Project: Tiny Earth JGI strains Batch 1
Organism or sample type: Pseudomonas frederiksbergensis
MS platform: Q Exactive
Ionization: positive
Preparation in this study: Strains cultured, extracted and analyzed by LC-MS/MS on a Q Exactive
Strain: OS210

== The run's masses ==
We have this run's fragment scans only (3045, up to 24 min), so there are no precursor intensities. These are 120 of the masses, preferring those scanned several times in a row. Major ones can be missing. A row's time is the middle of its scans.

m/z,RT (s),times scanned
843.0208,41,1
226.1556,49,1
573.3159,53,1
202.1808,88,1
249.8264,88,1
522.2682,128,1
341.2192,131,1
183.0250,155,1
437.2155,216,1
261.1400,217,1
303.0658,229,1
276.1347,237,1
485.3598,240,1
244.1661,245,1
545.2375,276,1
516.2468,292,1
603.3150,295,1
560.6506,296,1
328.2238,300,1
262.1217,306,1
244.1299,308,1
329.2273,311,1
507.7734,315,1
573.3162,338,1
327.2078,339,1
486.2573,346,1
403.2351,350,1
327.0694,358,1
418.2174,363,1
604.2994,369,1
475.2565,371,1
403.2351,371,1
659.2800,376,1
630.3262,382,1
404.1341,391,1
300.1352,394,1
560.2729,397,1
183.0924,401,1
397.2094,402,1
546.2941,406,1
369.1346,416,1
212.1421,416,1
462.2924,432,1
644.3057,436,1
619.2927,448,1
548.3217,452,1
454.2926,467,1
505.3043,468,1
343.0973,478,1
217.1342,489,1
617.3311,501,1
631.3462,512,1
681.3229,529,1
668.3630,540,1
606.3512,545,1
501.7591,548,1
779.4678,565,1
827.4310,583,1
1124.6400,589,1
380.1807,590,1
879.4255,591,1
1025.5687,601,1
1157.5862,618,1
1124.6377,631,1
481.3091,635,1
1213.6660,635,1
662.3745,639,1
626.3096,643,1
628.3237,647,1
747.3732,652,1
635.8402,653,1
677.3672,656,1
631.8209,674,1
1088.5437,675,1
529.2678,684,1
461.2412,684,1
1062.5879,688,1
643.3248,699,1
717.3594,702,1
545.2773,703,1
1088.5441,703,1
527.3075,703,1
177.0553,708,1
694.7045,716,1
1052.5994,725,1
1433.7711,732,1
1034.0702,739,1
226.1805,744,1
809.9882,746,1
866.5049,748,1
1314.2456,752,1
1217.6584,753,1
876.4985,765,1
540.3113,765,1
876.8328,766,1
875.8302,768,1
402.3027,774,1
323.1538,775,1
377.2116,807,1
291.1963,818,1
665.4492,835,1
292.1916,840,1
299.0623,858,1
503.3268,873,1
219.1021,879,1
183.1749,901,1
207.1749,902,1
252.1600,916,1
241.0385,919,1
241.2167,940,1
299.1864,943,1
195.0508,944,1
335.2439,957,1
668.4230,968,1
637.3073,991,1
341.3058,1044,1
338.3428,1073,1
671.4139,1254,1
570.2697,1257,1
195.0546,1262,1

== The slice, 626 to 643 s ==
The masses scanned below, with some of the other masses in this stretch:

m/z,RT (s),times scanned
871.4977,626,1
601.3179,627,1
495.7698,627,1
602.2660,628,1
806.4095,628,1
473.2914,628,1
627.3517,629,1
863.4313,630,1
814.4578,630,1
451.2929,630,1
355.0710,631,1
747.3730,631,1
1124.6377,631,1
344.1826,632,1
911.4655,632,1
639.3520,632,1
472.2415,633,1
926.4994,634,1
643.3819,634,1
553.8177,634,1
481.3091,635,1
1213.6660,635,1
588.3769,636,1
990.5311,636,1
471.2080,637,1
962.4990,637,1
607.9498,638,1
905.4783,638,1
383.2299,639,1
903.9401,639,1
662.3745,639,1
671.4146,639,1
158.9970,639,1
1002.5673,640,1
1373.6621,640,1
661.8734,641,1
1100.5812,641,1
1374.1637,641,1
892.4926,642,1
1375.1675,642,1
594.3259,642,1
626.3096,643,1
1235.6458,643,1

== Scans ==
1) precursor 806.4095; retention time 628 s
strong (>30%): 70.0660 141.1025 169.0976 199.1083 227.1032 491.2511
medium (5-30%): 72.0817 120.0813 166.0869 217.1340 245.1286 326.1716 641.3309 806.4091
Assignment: Tentatively CC(N)C(=O)N1CCCC1C(=O)NC(Cc1ccccc1)C(=O)N1CCCC1C(=O)NC(CCC(=O)O)C(=O)NC(C(=O)NC(Cc1ccccc1)C(=O)O)C(C)C or a related isomer (C41H55N7O10, [M+H]+). (p = 0.69).
Annotated peaks:
  806.4091 = precursor
  641.3309 = C32H45N6O8+
  491.2511 = C24H35N4O7+
  326.1716 = C15H24N3O5+
  245.1286 = C14H17N2O2+
  227.1032 = C10H15N2O4+
  217.1340 = C13H17N2O+
  199.1083 = C9H15N2O3+
  169.0976 = C8H13N2O2+
  166.0869 = C9H12NO2+
  141.1025 = C7H13N2O+
  120.0813 = C8H10N+
  72.0817 = C4H10N+
  70.0660 = C4H8N+

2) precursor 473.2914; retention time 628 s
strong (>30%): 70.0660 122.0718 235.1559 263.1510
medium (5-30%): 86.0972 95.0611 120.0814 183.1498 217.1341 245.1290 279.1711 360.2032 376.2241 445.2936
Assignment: Small ions: 122.0718 C6H8N3+, 120.0814 C8H10N+, 95.0611 C5H7N2+, 86.0972 C5H12N+. No confident formula. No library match.

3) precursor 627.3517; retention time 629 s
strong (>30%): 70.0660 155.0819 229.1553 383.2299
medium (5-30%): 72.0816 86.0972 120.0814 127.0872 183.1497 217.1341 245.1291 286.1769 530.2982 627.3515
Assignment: Likely Isoleucine, L-prolyl-phenylalanyl-prolylglycyl-prolyl-, CCC(C)C(NC(=O)C1CCCN1C(=O)CNC(=O)C1CCCN1C(=O)C(Cc1ccccc1)NC(=O)C1CCCN1)C(=O)O or a close isomer (C32H46N6O7, [M+H]+). (p = 0.74).
Annotated peaks:
  627.3515 = precursor
  530.2982 = C27H40N5O6+ loss of C5H7NO
  383.2299 = C18H31N4O5+
  286.1769 = C13H24N3O4+
  245.1291 = C14H17N2O2+
  229.1553 = C11H21N2O3+
  217.1341 = C13H17N2O+
  183.1497 = C10H19N2O+
  155.0819 = C7H11N2O2+
  127.0872 = C6H11N2O+
  120.0814 = C8H10N+
  86.0972 = C5H12N+
  72.0816 = C4H10N+
  70.0660 = C4H8N+

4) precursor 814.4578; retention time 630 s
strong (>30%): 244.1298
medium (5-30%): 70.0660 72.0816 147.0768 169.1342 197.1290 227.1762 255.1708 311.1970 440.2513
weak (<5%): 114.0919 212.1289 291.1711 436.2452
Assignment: Best ion formula, uncertain: C37H64N7O13+. (p = 0.80).
Annotated peaks:
  311.1970 = C16H27N2O4+
  255.1708 = C13H23N2O3+
  244.1298 = C10H18N3O4+
  227.1762 = C12H23N2O2+
  197.1290 = C10H17N2O2+
  169.1342 = C9H17N2O+
  147.0768 = C5H11N2O3+
  114.0919 = C6H12NO+
  72.0816 = C4H10N+
  70.0660 = C4H8N+

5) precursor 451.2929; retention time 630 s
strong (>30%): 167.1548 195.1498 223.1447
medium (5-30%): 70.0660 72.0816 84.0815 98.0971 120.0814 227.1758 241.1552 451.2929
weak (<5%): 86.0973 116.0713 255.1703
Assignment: Best ion formula, uncertain: C23H39N4O5+. (p = 0.51).
Annotated peaks:
  451.2929 = precursor
  241.1552 = C12H21N2O3+
  227.1758 = C12H23N2O2+
  223.1447 = C12H19N2O2+
  195.1498 = C11H19N2O+
  167.1548 = C10H19N2+
  120.0814 = C8H10N+
  116.0713 = C5H10NO2+
  98.0971 = C6H12N+
  86.0973 = C5H12N+
  84.0815 = C5H10N+
  72.0816 = C4H10N+
  70.0660 = C4H8N+

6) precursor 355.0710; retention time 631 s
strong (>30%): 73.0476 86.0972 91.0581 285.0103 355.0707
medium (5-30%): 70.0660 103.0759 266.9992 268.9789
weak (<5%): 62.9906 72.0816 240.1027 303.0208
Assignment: Reads as siloxane background ion. (p = 0.95)

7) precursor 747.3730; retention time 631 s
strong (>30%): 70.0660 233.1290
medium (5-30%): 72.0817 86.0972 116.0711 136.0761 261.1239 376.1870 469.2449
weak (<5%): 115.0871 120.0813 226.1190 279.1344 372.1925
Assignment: Likely formula C39H50N6O9 ([M+H]+, ion C39H51N6O9+). (p = 0.97). Likely class: Polypeptides.
Annotated peaks:
  469.2449 = C24H37O9+
  279.1344 = C14H19N2O4+
  261.1239 = C14H17N2O3+
  233.1290 = C13H17N2O2+
  136.0761 = C8H10NO+
  120.0813 = C8H10N+
  116.0711 = C5H10NO2+
  86.0972 = C5H12N+
  72.0817 = C4H10N+
  70.0660 = C4H8N+
Ranked candidates for C39H50N6O9 [M+H]+:
  10% CC(C)CC(NC(=O)C(Cc1ccccc1)NC(=O)C1CCC(=O)N1)C(=O)N1CCCC1C(=O)NC(Cc1ccc(O)cc1)C(=O)N1CCCC1C(=O)O (in silico)
  90% none of these

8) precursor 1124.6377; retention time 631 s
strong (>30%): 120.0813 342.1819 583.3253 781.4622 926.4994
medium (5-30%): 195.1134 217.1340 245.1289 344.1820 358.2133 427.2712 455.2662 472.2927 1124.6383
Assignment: Small ions: 120.0813 C8H10N+. No confident formula. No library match.

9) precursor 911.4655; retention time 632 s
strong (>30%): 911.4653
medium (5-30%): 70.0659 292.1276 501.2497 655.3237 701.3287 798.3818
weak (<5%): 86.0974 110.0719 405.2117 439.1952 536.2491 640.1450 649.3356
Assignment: Tentatively CCC(C)C(NC(=O)C1CCCN1C(=O)CNC(=O)C1CCCN1C(=O)C(Cc1ccccc1)NC(=O)C1CCCN1C(=O)C(Cc1ccc(O)cc1)NC(=O)C(N)C(C)C)C(=O)O or a related isomer (C46H64N8O10, [M+Na]+). (p = 0.50).
Annotated peaks:
  911.4653 = precursor
  798.3818 = C40H53N7NaO9+
  292.1276 = C12H19N3NaO4+
  110.0719 = C5H8N3+
  86.0974 = C5H12N+
  70.0659 = C4H8N+
Ranked candidates for C46H64N8O10 [M+Na]+:
  33% CCC(C)C(NC(=O)C1CCCN1C(=O)CNC(=O)C1CCCN1C(=O)C(Cc1ccccc1)NC(=O)C1CCCN1C(=O)C(Cc1ccc(O)cc1)NC(=O)C(N)C(C)C)C(=O)O
  67% none of these

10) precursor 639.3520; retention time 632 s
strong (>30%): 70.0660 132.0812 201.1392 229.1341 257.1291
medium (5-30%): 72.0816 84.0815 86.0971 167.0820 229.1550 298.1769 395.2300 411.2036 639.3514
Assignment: Likely formula C33H46N6O7 ([M+H]+, ion C33H47N6O7+). (p = 0.96).
Annotated peaks:
  639.3514 = precursor
  411.2036 = C22H27N4O4+
  395.2300 = C19H31N4O5+
  298.1769 = C14H24N3O4+
  257.1291 = C15H17N2O2+
  229.1550 = C11H21N2O3+
  229.1341 = C14H17N2O+
  201.1392 = C13H17N2+
  167.0820 = C8H11N2O2+
  132.0812 = C9H10N+
  86.0971 = C5H12N+
  84.0815 = C5H10N+
  72.0816 = C4H10N+
  70.0660 = C4H8N+

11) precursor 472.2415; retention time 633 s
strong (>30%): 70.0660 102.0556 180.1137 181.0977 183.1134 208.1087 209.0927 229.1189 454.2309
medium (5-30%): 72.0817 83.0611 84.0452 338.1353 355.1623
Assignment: Likely formula C20H33N5O8 ([M+H]+, ion C20H34N5O8+). (p = 0.99).
Annotated peaks:
  454.2309 = C20H32N5O7+ loss of H2O
  355.1623 = C15H23N4O6+
  338.1353 = C15H20N3O6+
  229.1189 = C10H17N2O4+
  209.0927 = C10H13N2O3+
  208.1087 = C10H14N3O2+
  183.1134 = C9H15N2O2+
  181.0977 = C9H13N2O2+
  180.1137 = C9H14N3O+
  102.0556 = C4H8NO2+
  84.0452 = C4H6NO+
  83.0611 = C4H7N2+
  72.0817 = C4H10N+
  70.0660 = C4H8N+
Ranked candidates for C20H33N5O8 [M+H]+:
  12% CC(C)C(NC(=O)C(CCC(=O)O)NC(=O)C1CCCN1C(=O)C(N)CCC(N)=O)C(=O)O (in silico)
  88% none of these

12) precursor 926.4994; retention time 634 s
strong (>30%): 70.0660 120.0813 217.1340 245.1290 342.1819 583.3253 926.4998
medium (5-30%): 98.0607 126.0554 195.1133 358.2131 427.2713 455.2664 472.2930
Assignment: Tentatively CCC(C)C(NC(=O)C(Cc1ccccc1)NC(=O)C1CCCN1C(=O)C1CCCN1C(=O)C(N)C(C)C)C(=O)NC(CCC(N)=O)C(=O)N1CCCC1C(=O)NC(CCC(=O)O)C(=O)O or a related isomer (C45H67N9O12, [M+H]+). (p = 0.50).
Annotated peaks:
  926.4998 = precursor
  358.2131 = C20H28N3O3+
  342.1819 = C19H24N3O3+
  245.1290 = C14H17N2O2+
  217.1340 = C13H17N2O+
  195.1133 = C10H15N2O2+
  126.0554 = C6H8NO2+
  120.0813 = C8H10N+
  98.0607 = C5H8NO+
  70.0660 = C4H8N+

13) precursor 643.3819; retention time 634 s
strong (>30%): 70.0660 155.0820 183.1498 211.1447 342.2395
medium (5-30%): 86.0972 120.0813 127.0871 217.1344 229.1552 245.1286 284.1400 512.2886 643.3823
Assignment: Likely formula C33H50N6O7 ([M+H]+, ion C33H51N6O7+). (p = 0.98).
Annotated peaks:
  643.3823 = precursor
  512.2886 = C27H38N5O5+
  342.2395 = C17H32N3O4+
  284.1400 = C16H18N3O2+
  245.1286 = C14H17N2O2+
  229.1552 = C11H21N2O3+
  217.1344 = C13H17N2O+
  211.1447 = C11H19N2O2+
  183.1498 = C10H19N2O+
  155.0820 = C7H11N2O2+
  127.0871 = C6H11N2O+
  120.0813 = C8H10N+
  86.0972 = C5H12N+
  70.0660 = C4H8N+
Ranked candidates for C33H50N6O7 [M+H]+:
  20% CCC(C)C(NC(=O)C(NC(=O)C1CCCN1C(=O)C(Cc1ccccc1)NC(=O)C1CCCN1C(=O)CN)C(C)CC)C(=O)O
  8% CCC(C)C(NC(=O)C1CCCN1C(=O)C(Cc1ccccc1)NC(=O)C1CCCN1C(=O)CN)C(=O)NC(CC(C)C)C(=O)O
  72% none of these

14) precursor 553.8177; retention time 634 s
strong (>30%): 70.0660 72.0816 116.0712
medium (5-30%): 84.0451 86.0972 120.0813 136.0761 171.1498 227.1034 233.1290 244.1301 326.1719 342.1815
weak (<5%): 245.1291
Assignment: Small ions: 171.1498 C9H19N2O+, 136.0761 C8H10NO+, 120.0813 C8H10N+, 116.0712 C5H10NO2+, 86.0972 C5H12N+, 84.0451 C4H6NO+. No confident formula. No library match.

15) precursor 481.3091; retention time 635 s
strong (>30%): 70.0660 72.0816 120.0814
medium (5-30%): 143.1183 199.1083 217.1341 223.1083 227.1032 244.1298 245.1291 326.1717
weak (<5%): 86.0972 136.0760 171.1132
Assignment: Small ions: 143.1183 C7H15N2O+, 120.0814 C8H10N+. No confident formula. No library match.

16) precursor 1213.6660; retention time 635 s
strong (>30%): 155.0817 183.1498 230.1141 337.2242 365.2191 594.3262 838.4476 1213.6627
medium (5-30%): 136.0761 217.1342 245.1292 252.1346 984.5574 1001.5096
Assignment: Ion formula C61H89N12O14+; adduct and structure open. (p = 0.97).
Annotated peaks:
  1213.6627 = precursor
  1001.5096 = C45H69N12O14+
  252.1346 = C12H18N3O3+
  245.1292 = C14H17N2O2+
  230.1141 = C9H16N3O4+
  217.1342 = C13H17N2O+
  183.1498 = C10H19N2O+
  155.0817 = C7H11N2O2+
  136.0761 = C8H10NO+

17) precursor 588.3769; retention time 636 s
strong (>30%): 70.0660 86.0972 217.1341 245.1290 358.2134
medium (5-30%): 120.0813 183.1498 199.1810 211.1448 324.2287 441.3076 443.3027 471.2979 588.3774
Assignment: Tentatively CCC(C)C(NC(=O)C1CCCN1C(=O)C(N)Cc1ccccc1)C(=O)NC(CC(C)C)C(=O)NC(C(=O)O)C(C)C or a related isomer (C31H49N5O6, [M+H]+). (p = 0.53). Likely class: Polypeptides.
Annotated peaks:
  588.3774 = precursor
  471.2979 = C26H39N4O4+
  443.3027 = C25H39N4O3+
  441.3076 = C22H41N4O5+
  358.2134 = C20H28N3O3+
  324.2287 = C17H30N3O3+
  245.1290 = C14H17N2O2+
  217.1341 = C13H17N2O+
  211.1448 = C11H19N2O2+
  199.1810 = C11H23N2O+
  183.1498 = C10H19N2O+
  120.0813 = C8H10N+
  86.0972 = C5H12N+
  70.0660 = C4H8N+

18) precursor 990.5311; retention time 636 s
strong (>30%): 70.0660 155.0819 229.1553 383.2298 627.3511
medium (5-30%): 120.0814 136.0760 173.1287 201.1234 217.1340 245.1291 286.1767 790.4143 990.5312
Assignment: Likely formula C50H71N9O12 ([M+H]+, ion C50H72N9O12+). (p = 0.87).
Annotated peaks:
  990.5312 = precursor
  286.1767 = C13H24N3O4+
  245.1291 = C14H17N2O2+
  229.1553 = C11H21N2O3+
  217.1340 = C13H17N2O+
  201.1234 = C9H17N2O3+
  173.1287 = C8H17N2O2+
  155.0819 = C7H11N2O2+
  136.0760 = C8H10NO+
  120.0814 = C8H10N+
  70.0660 = C4H8N+

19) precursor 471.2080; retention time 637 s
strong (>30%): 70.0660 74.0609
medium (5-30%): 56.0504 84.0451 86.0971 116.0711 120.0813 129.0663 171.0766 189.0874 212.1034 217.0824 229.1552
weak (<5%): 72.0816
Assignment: Small ions: 171.0766 C7H11N2O3+, 129.0663 C5H9N2O2+, 120.0813 C8H10N+, 116.0711 C5H10NO2+, 86.0971 C5H12N+, 84.0451 C4H6NO+. No confident formula. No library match.

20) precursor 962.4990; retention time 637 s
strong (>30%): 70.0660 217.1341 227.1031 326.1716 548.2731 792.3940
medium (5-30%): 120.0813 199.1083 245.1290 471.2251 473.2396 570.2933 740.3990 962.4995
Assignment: Likely formula C48H67N9O12 ([M+H]+, ion C48H68N9O12+). (p = 0.93).
Annotated peaks:
  962.4995 = precursor
  740.3990 = C37H54N7O9+
  473.2396 = C23H37O10+
  326.1716 = C15H24N3O5+
  245.1290 = C14H17N2O2+
  227.1031 = C10H15N2O4+
  217.1341 = C13H17N2O+
  199.1083 = C9H15N2O3+
  120.0813 = C8H10N+
  70.0660 = C4H8N+

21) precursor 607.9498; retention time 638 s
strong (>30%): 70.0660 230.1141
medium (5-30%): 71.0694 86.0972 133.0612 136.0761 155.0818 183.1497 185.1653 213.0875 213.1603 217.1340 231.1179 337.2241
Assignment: Small ions: 155.0818 C7H11N2O2+, 136.0761 C8H10NO+, 86.0972 C5H12N+. No confident formula. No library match.

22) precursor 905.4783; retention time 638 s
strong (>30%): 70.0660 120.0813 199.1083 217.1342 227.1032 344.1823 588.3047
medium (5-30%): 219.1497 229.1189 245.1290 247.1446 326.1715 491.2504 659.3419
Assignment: Tentatively CC(NC(=O)C(NC(=O)C(N)Cc1ccccc1)C(C)C)C(=O)N1CCCC1C(=O)NC(Cc1ccccc1)C(=O)N1CCCC1C(=O)NC(CCC(=O)O)C(=O)NC(C(=O)O)C(C)C or a related isomer (C46H64N8O11, [M+H]+). (p = 0.52).
Annotated peaks:
  659.3419 = C32H47N6O9+
  588.3047 = C29H42N5O8+
  344.1823 = C15H26N3O6+
  326.1715 = C15H24N3O5+
  247.1446 = C14H19N2O2+
  245.1290 = C14H17N2O2+
  229.1189 = C10H17N2O4+
  227.1032 = C10H15N2O4+
  219.1497 = C13H19N2O+
  217.1342 = C13H17N2O+
  199.1083 = C9H15N2O3+
  120.0813 = C8H10N+
  70.0660 = C4H8N+
Ranked candidates for C46H64N8O11 [M+H]+:
  47% CC(NC(=O)C(NC(=O)C(N)Cc1ccccc1)C(C)C)C(=O)N1CCCC1C(=O)NC(Cc1ccccc1)C(=O)N1CCCC1C(=O)NC(CCC(=O)O)C(=O)NC(C(=O)O)C(C)C
  53% none of these

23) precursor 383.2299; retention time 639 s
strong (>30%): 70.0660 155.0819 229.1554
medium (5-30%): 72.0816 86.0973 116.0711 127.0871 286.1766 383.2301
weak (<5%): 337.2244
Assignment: Likely formula C18H30N4O5 ([M+H]+, ion C18H31N4O5+). (p = 0.95).
Annotated peaks:
  383.2301 = precursor
  286.1766 = C13H24N3O4+ loss of C5H7NO
  229.1554 = C11H21N2O3+
  155.0819 = C7H11N2O2+
  127.0871 = C6H11N2O+
  116.0711 = C5H10NO2+
  86.0973 = C5H12N+
  72.0816 = C4H10N+
  70.0660 = C4H8N+
Ranked candidates for C18H30N4O5 [M+H]+:
  10% CC(C)CC(NC(=O)C1CCCN1C(=O)C1CCCN1C(=O)CN)C(=O)O (in silico)
  6% CCC(C)C(NC(=O)C1CCCN1C(=O)C1CCCN1C(=O)CN)C(=O)O (in silico)
  84% none of these

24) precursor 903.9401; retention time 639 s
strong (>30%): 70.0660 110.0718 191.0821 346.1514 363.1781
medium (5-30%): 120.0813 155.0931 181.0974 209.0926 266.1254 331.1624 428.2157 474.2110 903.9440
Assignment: Small ions: 155.0931 C6H11N4O+, 120.0813 C8H10N+, 110.0718 C5H8N3+. No confident formula. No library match.

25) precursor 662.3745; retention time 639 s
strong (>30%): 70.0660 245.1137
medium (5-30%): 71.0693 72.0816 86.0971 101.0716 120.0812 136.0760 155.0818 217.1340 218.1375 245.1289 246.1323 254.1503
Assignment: Small ions: 155.0818 C7H11N2O2+, 136.0760 C8H10NO+, 120.0812 C8H10N+, 101.0716 C4H9N2O+, 86.0971 C5H12N+. No confident formula. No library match.

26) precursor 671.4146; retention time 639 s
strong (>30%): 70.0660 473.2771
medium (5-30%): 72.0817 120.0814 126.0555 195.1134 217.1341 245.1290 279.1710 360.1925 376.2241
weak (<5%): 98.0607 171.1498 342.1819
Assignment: Tentatively CC(C)CC(NC(=O)C(Cc1ccccc1)NC(=O)C1CCCN1C(=O)C1CCCN1C(=O)C(NC(=O)C(N)C(C)C)C(C)C)C(=O)O or a related isomer (C35H54N6O7, [M+H]+). (p = 0.61).
Annotated peaks:
  473.2771 = C25H37N4O5+
  376.2241 = C20H30N3O4+
  360.1925 = C19H26N3O4+
  342.1819 = C19H24N3O3+
  279.1710 = C15H23N2O3+
  245.1290 = C14H17N2O2+
  217.1341 = C13H17N2O+
  195.1134 = C10H15N2O2+
  171.1498 = C9H19N2O+
  126.0555 = C6H8NO2+
  120.0814 = C8H10N+
  98.0607 = C5H8NO+
  72.0817 = C4H10N+
  70.0660 = C4H8N+

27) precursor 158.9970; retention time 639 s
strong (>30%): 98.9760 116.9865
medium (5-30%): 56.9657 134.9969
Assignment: Reads as inorganic or metal-containing ion. (p = 0.80)

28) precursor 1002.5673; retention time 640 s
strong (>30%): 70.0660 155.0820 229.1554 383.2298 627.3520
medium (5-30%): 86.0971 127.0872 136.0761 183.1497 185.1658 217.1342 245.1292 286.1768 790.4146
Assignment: Likely formula C52H75N9O11 ([M+H]+, ion C52H76N9O11+). (p = 0.81).
Annotated peaks:
  286.1768 = C13H24N3O4+
  245.1292 = C14H17N2O2+
  229.1554 = C11H21N2O3+
  217.1342 = C13H17N2O+
  185.1658 = C10H21N2O+
  183.1497 = C10H19N2O+
  155.0820 = C7H11N2O2+
  136.0761 = C8H10NO+
  127.0872 = C6H11N2O+
  86.0971 = C5H12N+
  70.0660 = C4H8N+

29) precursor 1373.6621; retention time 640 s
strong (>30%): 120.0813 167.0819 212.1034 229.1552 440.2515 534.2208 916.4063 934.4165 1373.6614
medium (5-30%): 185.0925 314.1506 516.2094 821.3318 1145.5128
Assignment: Small ions: 167.0819 C8H11N2O2+, 120.0813 C8H10N+. No confident formula. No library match.

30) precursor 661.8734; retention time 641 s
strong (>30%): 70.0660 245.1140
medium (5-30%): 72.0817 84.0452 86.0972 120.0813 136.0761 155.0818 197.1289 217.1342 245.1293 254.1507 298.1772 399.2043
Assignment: Small ions: 155.0818 C7H11N2O2+, 136.0761 C8H10NO+, 120.0813 C8H10N+, 86.0972 C5H12N+, 84.0452 C4H6NO+. No confident formula. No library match.

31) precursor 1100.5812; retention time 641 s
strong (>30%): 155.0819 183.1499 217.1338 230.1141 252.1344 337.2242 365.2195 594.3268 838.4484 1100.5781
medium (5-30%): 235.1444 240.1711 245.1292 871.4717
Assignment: Ion formula C55H78N11O13+; adduct and structure open. (p = 0.98).
Annotated peaks:
  1100.5781 = precursor
  838.4484 = C41H60N9O10+
  365.2195 = C18H29N4O4+
  252.1344 = C12H18N3O3+
  245.1292 = C14H17N2O2+
  240.1711 = C12H22N3O2+
  235.1444 = C13H19N2O2+
  230.1141 = C9H16N3O4+
  217.1338 = C13H17N2O+
  183.1499 = C10H19N2O+
  155.0819 = C7H11N2O2+

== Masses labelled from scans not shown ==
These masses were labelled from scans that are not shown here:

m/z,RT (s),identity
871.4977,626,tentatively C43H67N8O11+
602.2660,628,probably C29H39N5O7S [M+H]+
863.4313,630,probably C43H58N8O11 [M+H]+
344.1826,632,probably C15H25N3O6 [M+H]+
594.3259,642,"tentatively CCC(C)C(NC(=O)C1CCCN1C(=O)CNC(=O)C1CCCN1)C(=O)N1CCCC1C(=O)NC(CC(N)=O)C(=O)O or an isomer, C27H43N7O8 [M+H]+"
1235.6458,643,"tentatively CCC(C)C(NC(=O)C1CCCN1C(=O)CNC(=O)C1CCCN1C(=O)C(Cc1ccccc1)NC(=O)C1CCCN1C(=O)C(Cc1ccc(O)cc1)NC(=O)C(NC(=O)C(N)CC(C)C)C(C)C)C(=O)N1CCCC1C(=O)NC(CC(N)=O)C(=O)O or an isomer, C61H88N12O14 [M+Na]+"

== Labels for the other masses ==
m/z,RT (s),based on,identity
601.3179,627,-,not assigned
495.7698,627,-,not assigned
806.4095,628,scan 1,"tentatively CC(N)C(=O)N1CCCC1C(=O)NC(Cc1ccccc1)C(=O)N1CCCC1C(=O)NC(CCC(=O)O)C(=O)NC(C(=O)NC(Cc1ccccc1)C(=O)O)C(C)C or an isomer, C41H55N7O10 [M+H]+"
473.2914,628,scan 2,not assigned
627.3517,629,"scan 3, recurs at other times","likely Isoleucine, L-prolyl-phenylalanyl-prolylglycyl-prolyl- or an isomer, C32H46N6O7 [M+H]+ (perhaps background, or a peak's tail)"
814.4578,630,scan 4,tentatively C37H64N7O13+
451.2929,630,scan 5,tentatively C23H39N4O5+
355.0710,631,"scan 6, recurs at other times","probably a siloxane background ion (perhaps background, or a peak's tail)"
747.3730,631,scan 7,probably C39H50N6O9 [M+H]+
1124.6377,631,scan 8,not assigned
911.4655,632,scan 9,"tentatively CCC(C)C(NC(=O)C1CCCN1C(=O)CNC(=O)C1CCCN1C(=O)C(Cc1ccccc1)NC(=O)C1CCCN1C(=O)C(Cc1ccc(O)cc1)NC(=O)C(N)C(C)C)C(=O)O or an isomer, C46H64N8O10 [M+Na]+"
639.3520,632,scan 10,probably C33H46N6O7 [M+H]+
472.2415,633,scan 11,probably C20H33N5O8 [M+H]+
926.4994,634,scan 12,"tentatively CCC(C)C(NC(=O)C(Cc1ccccc1)NC(=O)C1CCCN1C(=O)C1CCCN1C(=O)C(N)C(C)C)C(=O)NC(CCC(N)=O)C(=O)N1CCCC1C(=O)NC(CCC(=O)O)C(=O)O or an isomer, C45H67N9O12 [M+H]+"
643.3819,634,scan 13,probably C33H50N6O7 [M+H]+
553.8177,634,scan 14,not assigned
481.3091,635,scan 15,not assigned
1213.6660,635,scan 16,C61H89N12O14+
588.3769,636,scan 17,"tentatively CCC(C)C(NC(=O)C1CCCN1C(=O)C(N)Cc1ccccc1)C(=O)NC(CC(C)C)C(=O)NC(C(=O)O)C(C)C or an isomer, C31H49N5O6 [M+H]+"
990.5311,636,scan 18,probably C50H71N9O12 [M+H]+
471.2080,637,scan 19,not assigned
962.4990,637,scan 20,probably C48H67N9O12 [M+H]+
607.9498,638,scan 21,not assigned
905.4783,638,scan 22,"tentatively CC(NC(=O)C(NC(=O)C(N)Cc1ccccc1)C(C)C)C(=O)N1CCCC1C(=O)NC(Cc1ccccc1)C(=O)N1CCCC1C(=O)NC(CCC(=O)O)C(=O)NC(C(=O)O)C(C)C or an isomer, C46H64N8O11 [M+H]+"
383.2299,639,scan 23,probably C18H30N4O5 [M+H]+
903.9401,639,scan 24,not assigned
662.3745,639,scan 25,not assigned
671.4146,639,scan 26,"tentatively CC(C)CC(NC(=O)C(Cc1ccccc1)NC(=O)C1CCCN1C(=O)C1CCCN1C(=O)C(NC(=O)C(N)C(C)C)C(C)C)C(=O)O or an isomer, C35H54N6O7 [M+H]+"
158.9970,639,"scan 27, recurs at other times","probably an inorganic or metal-containing ion (perhaps background, or a peak's tail)"
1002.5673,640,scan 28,probably C52H75N9O11 [M+H]+
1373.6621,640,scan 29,not assigned
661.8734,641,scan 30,not assigned
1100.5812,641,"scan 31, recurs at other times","C55H78N11O13+ (perhaps background, or a peak's tail)"
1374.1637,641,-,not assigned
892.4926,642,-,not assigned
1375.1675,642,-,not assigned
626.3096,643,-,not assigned